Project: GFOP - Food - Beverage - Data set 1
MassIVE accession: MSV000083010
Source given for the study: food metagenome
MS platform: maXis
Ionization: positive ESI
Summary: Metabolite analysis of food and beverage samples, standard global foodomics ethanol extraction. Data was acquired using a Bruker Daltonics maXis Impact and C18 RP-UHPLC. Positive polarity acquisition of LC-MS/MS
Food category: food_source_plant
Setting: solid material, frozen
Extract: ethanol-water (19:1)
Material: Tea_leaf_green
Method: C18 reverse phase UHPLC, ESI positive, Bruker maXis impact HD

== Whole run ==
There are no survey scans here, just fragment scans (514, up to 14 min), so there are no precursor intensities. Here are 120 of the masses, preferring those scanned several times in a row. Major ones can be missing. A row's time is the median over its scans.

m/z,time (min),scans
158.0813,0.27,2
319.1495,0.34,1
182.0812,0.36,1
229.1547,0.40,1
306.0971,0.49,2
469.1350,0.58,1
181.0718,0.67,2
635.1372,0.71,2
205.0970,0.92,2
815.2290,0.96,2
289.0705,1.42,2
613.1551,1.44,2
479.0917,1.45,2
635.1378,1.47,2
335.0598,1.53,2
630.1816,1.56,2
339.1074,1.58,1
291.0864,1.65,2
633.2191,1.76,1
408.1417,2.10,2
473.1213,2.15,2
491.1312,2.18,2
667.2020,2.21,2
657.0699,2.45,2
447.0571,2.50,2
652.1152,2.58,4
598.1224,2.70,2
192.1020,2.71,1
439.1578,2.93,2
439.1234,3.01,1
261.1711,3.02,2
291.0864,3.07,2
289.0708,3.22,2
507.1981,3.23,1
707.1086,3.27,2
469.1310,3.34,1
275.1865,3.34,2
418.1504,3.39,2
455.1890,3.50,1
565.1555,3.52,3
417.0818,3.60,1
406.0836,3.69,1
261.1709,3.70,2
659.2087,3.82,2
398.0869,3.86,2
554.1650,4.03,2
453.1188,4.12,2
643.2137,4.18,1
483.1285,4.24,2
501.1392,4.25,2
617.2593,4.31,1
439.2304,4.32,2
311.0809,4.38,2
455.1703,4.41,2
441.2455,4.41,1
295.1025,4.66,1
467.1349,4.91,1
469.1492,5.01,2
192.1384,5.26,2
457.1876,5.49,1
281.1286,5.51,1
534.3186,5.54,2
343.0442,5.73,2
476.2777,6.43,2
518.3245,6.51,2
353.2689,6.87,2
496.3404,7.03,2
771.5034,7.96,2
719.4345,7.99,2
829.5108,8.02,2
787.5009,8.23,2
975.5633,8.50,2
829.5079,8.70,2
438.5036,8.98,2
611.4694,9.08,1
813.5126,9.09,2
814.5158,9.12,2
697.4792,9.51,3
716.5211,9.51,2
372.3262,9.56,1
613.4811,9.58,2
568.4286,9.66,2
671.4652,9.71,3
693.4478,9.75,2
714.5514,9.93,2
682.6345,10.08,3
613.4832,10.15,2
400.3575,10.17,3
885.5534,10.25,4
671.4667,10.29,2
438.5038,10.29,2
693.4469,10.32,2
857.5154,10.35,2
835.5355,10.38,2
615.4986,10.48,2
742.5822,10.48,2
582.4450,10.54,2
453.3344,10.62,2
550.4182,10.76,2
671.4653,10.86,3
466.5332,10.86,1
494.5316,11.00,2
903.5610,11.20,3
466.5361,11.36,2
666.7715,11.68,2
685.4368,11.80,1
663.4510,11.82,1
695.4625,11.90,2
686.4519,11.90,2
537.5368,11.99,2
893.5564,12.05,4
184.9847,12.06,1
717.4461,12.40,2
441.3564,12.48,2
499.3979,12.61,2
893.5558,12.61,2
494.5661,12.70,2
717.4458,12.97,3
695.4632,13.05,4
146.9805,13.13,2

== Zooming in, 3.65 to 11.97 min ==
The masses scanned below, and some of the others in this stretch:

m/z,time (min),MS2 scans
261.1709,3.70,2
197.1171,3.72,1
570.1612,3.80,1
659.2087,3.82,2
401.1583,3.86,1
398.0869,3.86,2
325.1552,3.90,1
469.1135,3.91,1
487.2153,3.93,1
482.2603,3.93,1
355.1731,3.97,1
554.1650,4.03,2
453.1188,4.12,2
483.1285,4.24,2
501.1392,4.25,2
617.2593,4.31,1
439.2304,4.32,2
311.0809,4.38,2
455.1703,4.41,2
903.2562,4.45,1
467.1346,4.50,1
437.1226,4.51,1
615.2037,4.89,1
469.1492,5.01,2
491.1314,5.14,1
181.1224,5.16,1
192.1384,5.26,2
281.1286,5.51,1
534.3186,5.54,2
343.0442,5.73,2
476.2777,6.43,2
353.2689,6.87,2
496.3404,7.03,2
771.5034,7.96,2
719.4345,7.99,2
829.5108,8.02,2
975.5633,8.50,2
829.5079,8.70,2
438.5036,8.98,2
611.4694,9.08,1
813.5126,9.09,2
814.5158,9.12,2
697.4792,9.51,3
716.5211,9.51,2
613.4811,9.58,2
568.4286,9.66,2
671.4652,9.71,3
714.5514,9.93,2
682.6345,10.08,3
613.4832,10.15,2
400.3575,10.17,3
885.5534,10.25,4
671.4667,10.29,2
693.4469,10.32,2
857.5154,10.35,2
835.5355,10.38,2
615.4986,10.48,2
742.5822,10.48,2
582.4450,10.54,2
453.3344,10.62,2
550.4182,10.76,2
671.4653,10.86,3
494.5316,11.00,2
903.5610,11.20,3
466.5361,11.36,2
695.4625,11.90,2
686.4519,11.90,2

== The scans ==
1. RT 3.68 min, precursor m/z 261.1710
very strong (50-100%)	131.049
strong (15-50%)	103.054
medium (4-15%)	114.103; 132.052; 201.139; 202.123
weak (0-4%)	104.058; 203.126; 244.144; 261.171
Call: C14H21N4O+; most likely C14H20N4O as [M+H]+. No structure assigned. Confidence 0.98. Class: Cinnamic acids and derivatives.
Possible structures for C14H20N4O [M+H]+ (probability):
  N-[4-(diaminomethylideneamino)butyl]-3-phenylprop-2-enamide, N=C(N)NCCCCNC(=O)C=Cc1ccccc1 (in silico) 23%
  other 77%
Fragment ions:
  103.054 C8H7+
  114.103 C5H12N3+
  131.049 C9H7O+
  201.139 C13H17N2+
  202.123 C13H16NO+
  261.171 C14H21N4O+ precursor

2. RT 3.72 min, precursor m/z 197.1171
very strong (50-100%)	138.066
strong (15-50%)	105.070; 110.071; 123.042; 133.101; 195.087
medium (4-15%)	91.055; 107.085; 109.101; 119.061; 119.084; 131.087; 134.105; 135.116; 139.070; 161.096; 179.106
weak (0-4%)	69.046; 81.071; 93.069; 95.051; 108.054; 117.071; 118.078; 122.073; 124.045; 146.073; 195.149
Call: Composition C11H17O3+; not identified further. Some main peaks are unassigned, so the spectrum may be mixed.

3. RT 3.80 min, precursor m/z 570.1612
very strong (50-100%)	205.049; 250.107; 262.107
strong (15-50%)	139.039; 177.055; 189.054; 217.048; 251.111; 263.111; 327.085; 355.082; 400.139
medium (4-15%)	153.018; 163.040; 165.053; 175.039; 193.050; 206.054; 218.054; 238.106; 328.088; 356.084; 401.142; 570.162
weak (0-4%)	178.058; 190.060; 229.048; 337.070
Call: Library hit: Purines V-VIII gallate; C28H27NO12; [M+H]+; CCN1C(=O)CCC1c1c(O)cc(O)c2c1OC(c1cc(O)c(O)c(O)c1)C(OC(=O)c1cc(O)c(O)c(O)c1)C2.
Fragment ions:
  139.039 C7H7O3+
  153.018 C7H5O4+ from *C(=O)c1cc(O)c(O)c(O)c1
  163.040 C9H7O3+
  175.039 C10H7O3+
  177.055 C10H9O3+
  189.054 C11H9O3+
  193.050 C10H9O4+
  205.049 C11H9O4+
  250.107 C13H16NO4+
  262.107 C14H16NO4+
  327.085 C18H15O6+
  337.070 C19H13O6+
  355.082 C19H15O7+
  400.139 C21H22NO7+
  570.162 C28H28NO12+ precursor

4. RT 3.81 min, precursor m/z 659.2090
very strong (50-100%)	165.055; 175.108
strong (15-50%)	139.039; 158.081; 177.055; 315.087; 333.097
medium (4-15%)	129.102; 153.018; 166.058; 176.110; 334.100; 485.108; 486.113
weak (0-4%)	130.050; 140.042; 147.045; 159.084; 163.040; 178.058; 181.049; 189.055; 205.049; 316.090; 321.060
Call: Best ion formula, uncertain: C31H35N2O14+. Confidence 0.74.
Fragment ions:
  129.102 C6H13N2O+
  139.039 C7H7O3+
  153.018 C7H5O4+
  158.081 C7H12NO3+
  165.055 C9H9O3+
  175.108 C7H15N2O3+
  177.055 C10H9O3+
  315.087 C17H15O6+
  333.097 C17H17O7+
  485.108 C24H21O11+

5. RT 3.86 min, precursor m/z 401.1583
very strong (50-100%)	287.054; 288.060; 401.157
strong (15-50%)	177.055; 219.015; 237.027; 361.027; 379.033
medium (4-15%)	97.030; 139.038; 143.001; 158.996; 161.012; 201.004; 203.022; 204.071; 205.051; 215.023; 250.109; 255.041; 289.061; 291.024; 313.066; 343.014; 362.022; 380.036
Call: Best ion formula, uncertain: C20H26NaO7+. A better scan would help confirm this.

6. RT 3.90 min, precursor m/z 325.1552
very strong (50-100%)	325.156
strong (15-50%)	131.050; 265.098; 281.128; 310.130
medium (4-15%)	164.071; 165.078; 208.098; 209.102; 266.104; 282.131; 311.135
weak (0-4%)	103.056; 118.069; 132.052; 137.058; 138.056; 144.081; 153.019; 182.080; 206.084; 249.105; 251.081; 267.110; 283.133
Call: Best ion formula, uncertain: C19H21N2O3+. Confidence 0.79.
Possible structures for C19H20N2O3 [M+H]+ (probability):
  2-[3,4-bis(4-methoxyphenyl)pyrazol-1-yl]ethanol, COc1ccc(-c2cn(CCO)nc2-c2ccc(OC)cc2)cc1 25%
  other 75%
Fragment ions:
  131.050 C9H7O+
  138.056 C7H8NO2+
  144.081 C10H10N+
  164.071 C9H10NO2+
  165.078 C9H11NO2+•
  182.080 C9H12NO3+
  208.098 C11H14NO3+
  251.081 C15H11N2O2+
  265.098 C16H13N2O2+
  266.104 C16H14N2O2+•
  281.128 C17H17N2O2+
  310.130 C18H18N2O3+•
  325.156 C19H21N2O3+ precursor

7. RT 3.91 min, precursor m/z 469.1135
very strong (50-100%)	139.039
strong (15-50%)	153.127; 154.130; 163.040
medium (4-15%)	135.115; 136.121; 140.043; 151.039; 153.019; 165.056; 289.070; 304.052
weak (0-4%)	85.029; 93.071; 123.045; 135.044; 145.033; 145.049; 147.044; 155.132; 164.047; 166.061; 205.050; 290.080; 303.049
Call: Tentatively Epigallocatechin 3-O-caffeate, O=C(C=Cc1ccc(O)c(O)c1)OC1Cc2c(O)cc(O)cc2OC1c1cc(O)c(O)c(O)c1 (C24H20O10, [M+H]+). Confidence 0.51.
Possible structures for C24H20O10 [M+H]+ (probability):
  Epigallocatechin 3-O-caffeate, O=C(C=Cc1ccc(O)c(O)c1)OC1Cc2c(O)cc(O)cc2OC1c1cc(O)c(O)c(O)c1 51%
  other 49%
Fragment ions:
  139.039 C7H7O3+
  151.039 C8H7O3+
  153.019 C7H5O4+
  163.040 C9H7O3+
  289.070 C15H13O6+

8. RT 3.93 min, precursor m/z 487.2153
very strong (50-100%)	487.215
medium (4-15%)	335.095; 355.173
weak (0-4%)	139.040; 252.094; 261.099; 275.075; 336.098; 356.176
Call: C21H36NaO11+; most likely C21H36O11 as [M+Na]+. No structure assigned. Confidence 0.97.
Fragment ions:
  139.040 C7H7O3+
  252.094 C20H12+•
  275.075 C9H16NaO8+
  335.095 C11H20NaO10+
  355.173 C16H28NaO7+
  487.215 C21H36NaO11+ precursor

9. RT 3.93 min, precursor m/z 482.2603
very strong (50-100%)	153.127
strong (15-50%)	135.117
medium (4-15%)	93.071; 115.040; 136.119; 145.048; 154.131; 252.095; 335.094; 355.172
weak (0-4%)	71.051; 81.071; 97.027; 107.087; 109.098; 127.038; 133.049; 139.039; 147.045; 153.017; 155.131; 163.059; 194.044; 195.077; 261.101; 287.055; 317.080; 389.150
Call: Appears at about the same time as scan 8, and together they fit one molecule, C21H36O11, as [M+Na]+ there and [M+NH4]+ here. That would make the ion C21H40NO11+.
Fragment ions:
  93.071 C7H9+
  135.117 C10H15+
  153.127 C10H17O+

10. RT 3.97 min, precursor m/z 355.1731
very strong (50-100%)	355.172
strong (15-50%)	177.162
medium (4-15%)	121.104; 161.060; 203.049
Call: C16H28NaO7+; most likely C16H28O7 as [M+Na]+. No structure assigned. This ion alone may not settle the call. Confidence 0.83.
Fragment ions:
  161.060 C10H9O2+
  355.172 C16H28NaO7+ precursor

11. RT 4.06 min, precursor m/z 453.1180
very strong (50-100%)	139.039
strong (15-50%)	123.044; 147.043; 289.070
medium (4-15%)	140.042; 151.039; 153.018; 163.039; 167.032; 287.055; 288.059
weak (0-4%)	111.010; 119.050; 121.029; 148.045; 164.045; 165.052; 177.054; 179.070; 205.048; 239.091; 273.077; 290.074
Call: [M+H]+ of C24H20O9; a weak lead is Epigallocatechin 3-O-p-coumarate, O=C(C=Cc1ccc(O)cc1)OC1Cc2c(O)cc(O)cc2OC1c1cc(O)c(O)c(O)c1 or something close to it. Confidence 0.52. Class: Flavonoids.
Possible structures for C24H20O9 [M+H]+ (probability):
  Epigallocatechin 3-O-p-coumarate, O=C(C=Cc1ccc(O)cc1)OC1Cc2c(O)cc(O)cc2OC1c1cc(O)c(O)c(O)c1 38%
  other 62%
Fragment ions:
  123.044 C7H7O2+
  139.039 C7H7O3+
  147.043 C9H7O2+
  151.039 C8H7O3+
  153.018 C7H5O4+
  163.039 C9H7O3+
  287.055 C15H11O6+
  289.070 C15H13O6+

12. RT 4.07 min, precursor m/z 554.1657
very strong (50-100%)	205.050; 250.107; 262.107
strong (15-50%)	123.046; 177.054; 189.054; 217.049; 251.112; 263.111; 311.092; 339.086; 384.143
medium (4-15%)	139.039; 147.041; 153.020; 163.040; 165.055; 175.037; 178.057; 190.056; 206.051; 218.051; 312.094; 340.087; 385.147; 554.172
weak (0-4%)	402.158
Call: C28H27NO11, [M+H]+: Purines I-IV gallate or an isomer (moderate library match). CCN1C(=O)CCC1c1c(O)cc(O)c2c1OC(c1ccc(O)c(O)c1)C(OC(=O)c1cc(O)c(O)c(O)c1)C2.
Fragment ions:
  177.054 C10H9O3+
  205.050 C11H9O4+
  250.107 C13H16NO4+
  262.107 C14H16NO4+
  384.143 C21H22NO6+
  554.172 C28H28NO11+ precursor

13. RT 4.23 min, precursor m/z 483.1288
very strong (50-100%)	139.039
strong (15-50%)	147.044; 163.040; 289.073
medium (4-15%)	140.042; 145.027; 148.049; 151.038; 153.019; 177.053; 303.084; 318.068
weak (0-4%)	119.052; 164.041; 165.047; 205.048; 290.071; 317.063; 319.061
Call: Composition C25H23O10+; not identified further. This ion alone may not settle the call. Confidence 0.98.
Fragment ions:
  139.039 C7H7O3+
  147.044 C9H7O2+
  153.019 C7H5O4+
  163.040 C9H7O3+

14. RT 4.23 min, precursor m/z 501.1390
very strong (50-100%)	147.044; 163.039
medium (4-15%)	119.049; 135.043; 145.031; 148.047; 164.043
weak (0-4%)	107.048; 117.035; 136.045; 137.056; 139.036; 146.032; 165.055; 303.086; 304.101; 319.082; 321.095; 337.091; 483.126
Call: C25H25O11+; most likely C25H24O11 as [M+H]+. No structure assigned. Confidence 0.99. Class: Organooxygen compounds.
Possible structures for C25H24O11 [M+H]+ (probability):
  O=C(C=Cc1ccc(O)c(O)c1)OC1CC(O)(C(=O)O)CC(O)C1OC(=O)C=Cc1ccc(O)cc1 6%
  O=C(C=Cc1cccc(O)c1)OC1CC(O)(C(=O)O)CC(O)C1OC(=O)C=Cc1ccc(O)c(O)c1 6%
  other 88%
Fragment ions:
  119.049 C8H7O+
  147.044 C9H7O2+
  163.039 C9H7O3+

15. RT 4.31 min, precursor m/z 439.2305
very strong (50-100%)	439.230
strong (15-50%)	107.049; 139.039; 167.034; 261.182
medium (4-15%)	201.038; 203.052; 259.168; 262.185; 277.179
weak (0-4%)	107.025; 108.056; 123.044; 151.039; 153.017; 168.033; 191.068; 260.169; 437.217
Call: C21H36NaO8+; most likely C21H36O8 as [M+Na]+. No structure assigned. Confidence 0.99.
Fragment ions:
  107.049 C7H7O+
  123.044 C7H7O2+
  139.039 C7H7O3+
  151.039 C8H7O3+
  153.017 C5H6NaO4+
  167.034 C8H7O4+
  191.068 C9H12NaO3+
  201.038 C6H10NaO6+
  203.052 C6H12NaO6+
  259.168 C15H24NaO2+
  261.182 C15H26NaO2+
  277.179 C17H25O3+
  439.230 C21H36NaO8+ precursor

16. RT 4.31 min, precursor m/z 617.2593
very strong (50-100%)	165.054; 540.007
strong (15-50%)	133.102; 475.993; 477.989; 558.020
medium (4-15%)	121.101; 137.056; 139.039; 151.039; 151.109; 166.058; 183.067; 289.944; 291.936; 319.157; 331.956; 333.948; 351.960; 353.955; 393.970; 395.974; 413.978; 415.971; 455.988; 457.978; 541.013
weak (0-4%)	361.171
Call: Best ion formula, uncertain: C32H41O12+. Some main peaks are unassigned, so the spectrum may be mixed.

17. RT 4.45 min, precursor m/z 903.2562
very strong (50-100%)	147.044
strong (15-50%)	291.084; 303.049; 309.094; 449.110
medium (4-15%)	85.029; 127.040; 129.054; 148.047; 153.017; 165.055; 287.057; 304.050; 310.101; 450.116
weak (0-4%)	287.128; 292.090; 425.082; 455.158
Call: [M+H]+ of C42H46O22; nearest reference CC1OC(OC2C(Oc3c(-c4ccc(O)cc4)oc4cc(OC5OC(CO)C(O)C(O)C5OC(=O)C=Cc5ccc(O)cc5)cc(O)c4c3=O)OC(CO)C(O)C2O)C(O)C(O)C1O, or a close isomer. Compound class: Phenylpropanoids and polyketides > Flavonoids.
Fragment ions:
  85.029 C4H5O2+
  129.054 C6H9O3+
  147.044 C9H7O2+
  165.055 C9H9O3+
  449.110 C21H21O11+

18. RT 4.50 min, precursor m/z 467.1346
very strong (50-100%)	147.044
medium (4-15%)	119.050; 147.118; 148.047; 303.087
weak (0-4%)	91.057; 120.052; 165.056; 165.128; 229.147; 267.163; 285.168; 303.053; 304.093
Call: Best ion formula, uncertain: C25H23O9+. Confidence 0.87.
Fragment ions:
  119.050 C8H7O+
  147.044 C9H7O2+
  147.118 C11H15+
  303.087 C16H15O6+

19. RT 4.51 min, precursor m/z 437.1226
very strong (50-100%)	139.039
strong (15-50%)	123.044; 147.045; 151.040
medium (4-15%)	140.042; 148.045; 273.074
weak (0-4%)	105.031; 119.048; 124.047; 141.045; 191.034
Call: C24H21O8+; most likely C24H20O8 as [M+H]+. No structure assigned. Confidence 0.99. Class: Flavonoids.
Possible structures for C24H20O8 [M+H]+ (probability):
  O=C(C=Cc1ccc(O)cc1)OC1Cc2c(O)cc(O)cc2OC1c1ccc(O)c(O)c1 (in silico) 20%
  other 80%
Fragment ions:
  123.044 C7H7O2+
  139.039 C7H7O3+
  147.045 C9H7O2+
  151.040 C8H7O3+

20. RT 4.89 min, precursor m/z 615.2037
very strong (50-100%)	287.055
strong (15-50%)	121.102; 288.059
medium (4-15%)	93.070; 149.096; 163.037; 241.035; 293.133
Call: Composition C31H35O13+; not identified further. Confidence 0.98. Class: Flavonoids.
Fragment ions:
  93.070 C7H9+
  121.102 C9H13+
  149.096 C10H13O+
  241.035 C10H9O7+
  287.055 C15H11O6+
  293.133 C23H17+

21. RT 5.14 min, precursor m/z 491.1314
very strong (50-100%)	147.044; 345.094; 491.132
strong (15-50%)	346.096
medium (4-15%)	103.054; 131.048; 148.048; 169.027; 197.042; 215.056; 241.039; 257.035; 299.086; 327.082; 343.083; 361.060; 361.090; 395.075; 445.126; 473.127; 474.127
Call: C25H24NaO9+; most likely C25H24O9 as [M+Na]+. No structure assigned. Confidence 0.96. Class: Organooxygen compounds.
Possible structures for C25H24O9 [M+Na]+ (probability):
  O=C(C=Cc1ccccc1)OC1CC(O)(C(=O)O)CC(OC(=O)C=Cc2ccc(O)cc2)C1O (in silico) 10%
  O=C(C=Cc1ccc(O)cc1)OC1CC(O)(C(=O)O)CC(O)C1OC(=O)C=Cc1ccccc1 (in silico) 4%
  other 86%
Fragment ions:
  103.054 C8H7+
  131.048 C9H7O+
  147.044 C9H7O2+
  169.027 C9H6NaO2+
  197.042 C7H10NaO5+
  215.056 C9H11O6+
  343.083 C18H15O7+
  345.094 C16H18NaO7+
  361.090 C16H18NaO8+
  445.126 C24H22NaO7+
  491.132 C25H24NaO9+ precursor

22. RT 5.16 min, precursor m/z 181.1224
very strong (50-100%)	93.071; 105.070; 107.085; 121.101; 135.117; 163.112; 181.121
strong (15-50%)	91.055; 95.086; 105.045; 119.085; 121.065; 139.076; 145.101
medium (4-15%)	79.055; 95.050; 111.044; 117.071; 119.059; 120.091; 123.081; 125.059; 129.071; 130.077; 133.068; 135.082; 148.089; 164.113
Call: [M+H]+ of C11H16O2. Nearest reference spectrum Dihydroactinidiolide, CC1(C)CCCC2(C)OC(=O)C=C12; the fit is partial, so an isomer is as likely. Belongs to Organoheterocyclic compounds > Benzofurans.
Fragment ions:
  79.055 C6H7+
  91.055 C7H7+
  93.071 C7H9+
  95.050 C6H7O+
  95.086 C7H11+
  105.070 C8H9+
  107.085 C8H11+
  111.044 C6H7O2+
  119.085 C9H11+
  121.065 C8H9O+
  121.101 C9H13+
  123.081 C8H11O+
  135.117 C10H15+
  139.076 C8H11O2+
  145.101 C11H13+
  163.112 C11H15O+
  181.121 C11H17O2+ precursor

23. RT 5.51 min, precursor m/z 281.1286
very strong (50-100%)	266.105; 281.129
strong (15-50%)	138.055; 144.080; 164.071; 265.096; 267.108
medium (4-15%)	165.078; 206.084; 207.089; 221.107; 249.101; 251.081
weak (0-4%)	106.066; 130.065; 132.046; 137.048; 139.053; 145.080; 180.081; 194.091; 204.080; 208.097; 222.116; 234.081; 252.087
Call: C17H17N2O2+; most likely C17H16N2O2 as [M+H]+. No structure assigned. Confidence 0.80.
Possible structures for C17H16N2O2 [M+H]+ (probability):
  7,8-dimethoxy-10,11-dihydro-3H-naphtho[1,2-g]indazole, COc1cc2ccc3c(c2cc1OC)CCc1cn[nH]c1-3 15%
  other 85%
Fragment ions:
  138.055 C7H8NO2+
  164.071 C9H10NO2+
  165.078 C9H11NO2+•
  206.084 C14H10N2+•
  221.107 C15H13N2+
  251.081 C15H11N2O2+
  266.105 C16H14N2O2+•
  281.129 C17H17N2O2+ precursor

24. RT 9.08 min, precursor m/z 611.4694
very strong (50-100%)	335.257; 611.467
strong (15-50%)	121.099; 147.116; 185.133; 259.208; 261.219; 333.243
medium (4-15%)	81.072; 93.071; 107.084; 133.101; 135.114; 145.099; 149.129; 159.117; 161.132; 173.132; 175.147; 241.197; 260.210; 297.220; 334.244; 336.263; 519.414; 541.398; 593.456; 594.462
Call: Composition C39H63O5+; not identified further. Confidence 0.99.
Fragment ions:
  133.101 C10H13+
  147.116 C11H15+
  159.117 C12H15+
  161.132 C12H17+
  173.132 C13H17+
  185.133 C14H17+
  333.243 C21H33O3+
  335.257 C21H35O3+
  593.456 C39H61O4+
  594.462 C39H62O4+•
  611.467 C39H63O5+ precursor

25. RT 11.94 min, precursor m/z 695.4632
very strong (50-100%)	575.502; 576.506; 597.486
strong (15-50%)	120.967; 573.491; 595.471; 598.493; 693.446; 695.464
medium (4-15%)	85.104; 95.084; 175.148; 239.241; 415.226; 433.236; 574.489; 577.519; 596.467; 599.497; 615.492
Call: C37H69NaO8P+; most likely C37H69O8P as [M+Na]+. No structure assigned. Confidence 0.93. Class: Glycerophospholipids.
Fragment ions:
  175.148 C13H19+
  415.226 C21H36O6P+
  433.236 C21H38O7P+
  575.502 C35H68NaO4+
  597.486 C37H66NaO4+
  598.493 C37H67NaO4+•
  695.464 C37H69NaO8P+ precursor

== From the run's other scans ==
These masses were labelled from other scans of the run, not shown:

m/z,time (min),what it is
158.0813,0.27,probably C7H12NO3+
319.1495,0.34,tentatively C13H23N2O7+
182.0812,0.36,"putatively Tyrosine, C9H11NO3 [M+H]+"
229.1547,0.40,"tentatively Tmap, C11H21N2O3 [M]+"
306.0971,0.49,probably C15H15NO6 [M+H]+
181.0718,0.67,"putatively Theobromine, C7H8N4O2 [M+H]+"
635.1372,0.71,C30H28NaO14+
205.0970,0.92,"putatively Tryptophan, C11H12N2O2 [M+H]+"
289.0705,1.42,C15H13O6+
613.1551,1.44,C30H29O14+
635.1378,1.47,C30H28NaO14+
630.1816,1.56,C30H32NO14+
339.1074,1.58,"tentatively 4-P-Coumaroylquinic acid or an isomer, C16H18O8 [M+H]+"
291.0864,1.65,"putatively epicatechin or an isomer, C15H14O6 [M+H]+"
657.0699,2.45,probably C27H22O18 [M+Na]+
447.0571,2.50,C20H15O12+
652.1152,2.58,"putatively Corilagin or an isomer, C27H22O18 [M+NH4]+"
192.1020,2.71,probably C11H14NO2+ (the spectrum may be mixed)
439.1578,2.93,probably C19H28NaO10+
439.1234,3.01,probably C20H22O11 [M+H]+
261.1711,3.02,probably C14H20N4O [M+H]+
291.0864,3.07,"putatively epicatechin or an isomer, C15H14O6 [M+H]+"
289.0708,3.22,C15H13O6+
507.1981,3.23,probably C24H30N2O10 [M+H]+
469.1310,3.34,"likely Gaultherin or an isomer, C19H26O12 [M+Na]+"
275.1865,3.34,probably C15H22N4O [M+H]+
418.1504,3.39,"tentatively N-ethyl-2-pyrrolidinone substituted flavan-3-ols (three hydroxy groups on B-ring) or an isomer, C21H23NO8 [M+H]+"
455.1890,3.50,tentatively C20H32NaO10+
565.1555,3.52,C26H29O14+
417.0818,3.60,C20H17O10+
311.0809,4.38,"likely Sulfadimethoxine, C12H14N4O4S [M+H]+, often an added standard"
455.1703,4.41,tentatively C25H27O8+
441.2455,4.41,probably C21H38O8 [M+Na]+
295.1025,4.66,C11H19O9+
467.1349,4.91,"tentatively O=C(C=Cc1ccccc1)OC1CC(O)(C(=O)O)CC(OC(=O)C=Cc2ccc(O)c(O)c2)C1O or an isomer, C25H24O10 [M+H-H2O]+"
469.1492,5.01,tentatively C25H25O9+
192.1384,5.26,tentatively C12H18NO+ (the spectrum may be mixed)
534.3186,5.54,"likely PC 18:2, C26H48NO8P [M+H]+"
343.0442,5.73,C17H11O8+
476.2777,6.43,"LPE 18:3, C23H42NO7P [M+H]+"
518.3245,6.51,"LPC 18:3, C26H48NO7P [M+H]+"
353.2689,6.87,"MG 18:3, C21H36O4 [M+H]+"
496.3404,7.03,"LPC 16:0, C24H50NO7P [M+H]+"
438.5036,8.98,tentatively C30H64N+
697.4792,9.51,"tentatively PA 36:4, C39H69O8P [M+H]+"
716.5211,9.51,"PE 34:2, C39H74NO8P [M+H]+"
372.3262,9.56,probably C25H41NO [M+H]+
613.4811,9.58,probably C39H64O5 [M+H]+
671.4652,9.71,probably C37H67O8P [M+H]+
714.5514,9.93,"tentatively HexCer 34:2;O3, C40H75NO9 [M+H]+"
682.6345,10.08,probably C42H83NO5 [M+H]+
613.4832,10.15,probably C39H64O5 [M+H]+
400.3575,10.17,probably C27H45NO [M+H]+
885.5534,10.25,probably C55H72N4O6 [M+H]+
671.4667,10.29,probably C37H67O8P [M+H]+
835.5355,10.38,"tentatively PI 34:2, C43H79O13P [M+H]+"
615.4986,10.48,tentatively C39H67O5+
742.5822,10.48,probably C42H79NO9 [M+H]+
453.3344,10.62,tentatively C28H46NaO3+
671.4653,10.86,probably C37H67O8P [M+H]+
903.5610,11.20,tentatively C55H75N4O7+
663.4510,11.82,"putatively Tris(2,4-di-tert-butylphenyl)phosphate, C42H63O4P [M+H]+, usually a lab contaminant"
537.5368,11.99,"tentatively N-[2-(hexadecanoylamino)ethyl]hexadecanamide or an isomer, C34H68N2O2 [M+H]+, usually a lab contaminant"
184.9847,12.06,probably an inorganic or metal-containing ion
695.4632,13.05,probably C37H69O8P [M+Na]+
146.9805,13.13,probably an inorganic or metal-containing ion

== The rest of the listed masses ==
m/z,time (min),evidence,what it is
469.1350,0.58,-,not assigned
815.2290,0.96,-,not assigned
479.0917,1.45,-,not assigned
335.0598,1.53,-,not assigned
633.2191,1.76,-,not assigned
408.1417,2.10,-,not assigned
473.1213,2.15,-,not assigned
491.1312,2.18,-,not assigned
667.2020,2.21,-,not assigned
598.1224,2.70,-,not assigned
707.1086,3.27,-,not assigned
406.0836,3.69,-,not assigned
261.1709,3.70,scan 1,probably C14H20N4O [M+H]+
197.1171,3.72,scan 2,probably C11H17O3+ (the spectrum may be mixed)
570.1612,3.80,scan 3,"putatively Purines V-VIII gallate, C28H27NO12 [M+H]+"
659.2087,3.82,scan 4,tentatively C31H35N2O14+
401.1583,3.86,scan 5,tentatively C20H26NaO7+
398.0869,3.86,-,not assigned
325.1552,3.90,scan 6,tentatively C19H21N2O3+
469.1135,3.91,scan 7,"tentatively Epigallocatechin 3-O-caffeate, C24H20O10 [M+H]+"
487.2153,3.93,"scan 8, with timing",probably [M+Na]+ of the molecule that gives 482.2603 (C21H36O11)
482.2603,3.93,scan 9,probably C21H36O11 [M+NH4]+
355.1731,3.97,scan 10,probably C16H28O7 [M+Na]+
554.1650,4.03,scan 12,"tentatively Purines I-IV gallate or an isomer, C28H27NO11 [M+H]+"
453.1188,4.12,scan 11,"tentatively Epigallocatechin 3-O-p-coumarate or an isomer, C24H20O9 [M+H]+"
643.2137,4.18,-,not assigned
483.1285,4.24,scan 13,probably C25H23O10+
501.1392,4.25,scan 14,probably C25H24O11 [M+H]+
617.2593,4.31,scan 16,tentatively C32H41O12+ (the spectrum may be mixed)
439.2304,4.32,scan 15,probably C21H36O8 [M+Na]+
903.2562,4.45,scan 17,"tentatively CC1OC(OC2C(Oc3c(-c4ccc(O)cc4)oc4cc(OC5OC(CO)C(O)C(O)C5OC(=O)C=Cc5ccc(O)cc5)cc(O)c4c3=O)OC(CO)C(O)C2O)C(O)C(O)C1O or an isomer, C42H46O22 [M+H]+"
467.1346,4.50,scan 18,tentatively C25H23O9+
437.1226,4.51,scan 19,probably C24H20O8 [M+H]+
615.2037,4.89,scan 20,C31H35O13+
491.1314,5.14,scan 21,probably C25H24O9 [M+Na]+
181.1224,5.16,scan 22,"tentatively Dihydroactinidiolide or an isomer, C11H16O2 [M+H]+"
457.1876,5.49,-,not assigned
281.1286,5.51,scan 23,probably C17H16N2O2 [M+H]+
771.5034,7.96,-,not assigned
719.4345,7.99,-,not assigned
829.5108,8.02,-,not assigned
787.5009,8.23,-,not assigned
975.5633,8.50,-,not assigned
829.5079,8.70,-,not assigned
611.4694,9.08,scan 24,C39H63O5+
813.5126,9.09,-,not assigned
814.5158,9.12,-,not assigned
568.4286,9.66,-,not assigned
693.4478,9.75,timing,probably [M+Na]+ of the molecule that gives 671.4652 (C37H67O8P)
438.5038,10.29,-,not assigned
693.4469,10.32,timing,probably [M+Na]+ of the molecule that gives 671.4667 (C37H67O8P)
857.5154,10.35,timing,probably [M+Na]+ of the molecule that gives 835.5355 (tentatively PI 34:2)
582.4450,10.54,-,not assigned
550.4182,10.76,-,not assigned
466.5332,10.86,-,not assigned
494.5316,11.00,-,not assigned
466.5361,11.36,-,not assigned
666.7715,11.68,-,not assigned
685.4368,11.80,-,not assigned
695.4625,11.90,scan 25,probably C37H69O8P [M+Na]+
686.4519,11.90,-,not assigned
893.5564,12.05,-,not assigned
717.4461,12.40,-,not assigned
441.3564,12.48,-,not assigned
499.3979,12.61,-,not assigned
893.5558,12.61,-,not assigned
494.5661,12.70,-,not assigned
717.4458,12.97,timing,probably [M+2Na-H]+ of the molecule that gives 695.4632 (C37H69O8P)

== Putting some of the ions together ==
- At 3.93 min, 2 masses probably come from one molecule, C21H36O11: 482.2603 [M+NH4]+ and 487.2153 [M+Na]+.
- At 9.71 min, 2 masses probably come from one molecule, C37H67O8P: 671.4652 [M+H]+ and 693.4478 [M+Na]+.
- At 10.29 min, 2 masses probably come from one molecule, C37H67O8P: 671.4667 [M+H]+ and 693.4469 [M+Na]+.
- At 10.38 min, 2 masses probably come from one molecule, tentatively PI 34:2 (C43H79O13P): 835.5355 [M+H]+ and 857.5154 [M+Na]+.
- At 13.05 min, 2 masses probably come from one molecule, C37H69O8P: 695.4632 [M+Na]+ and 717.4458 [M+2Na-H]+.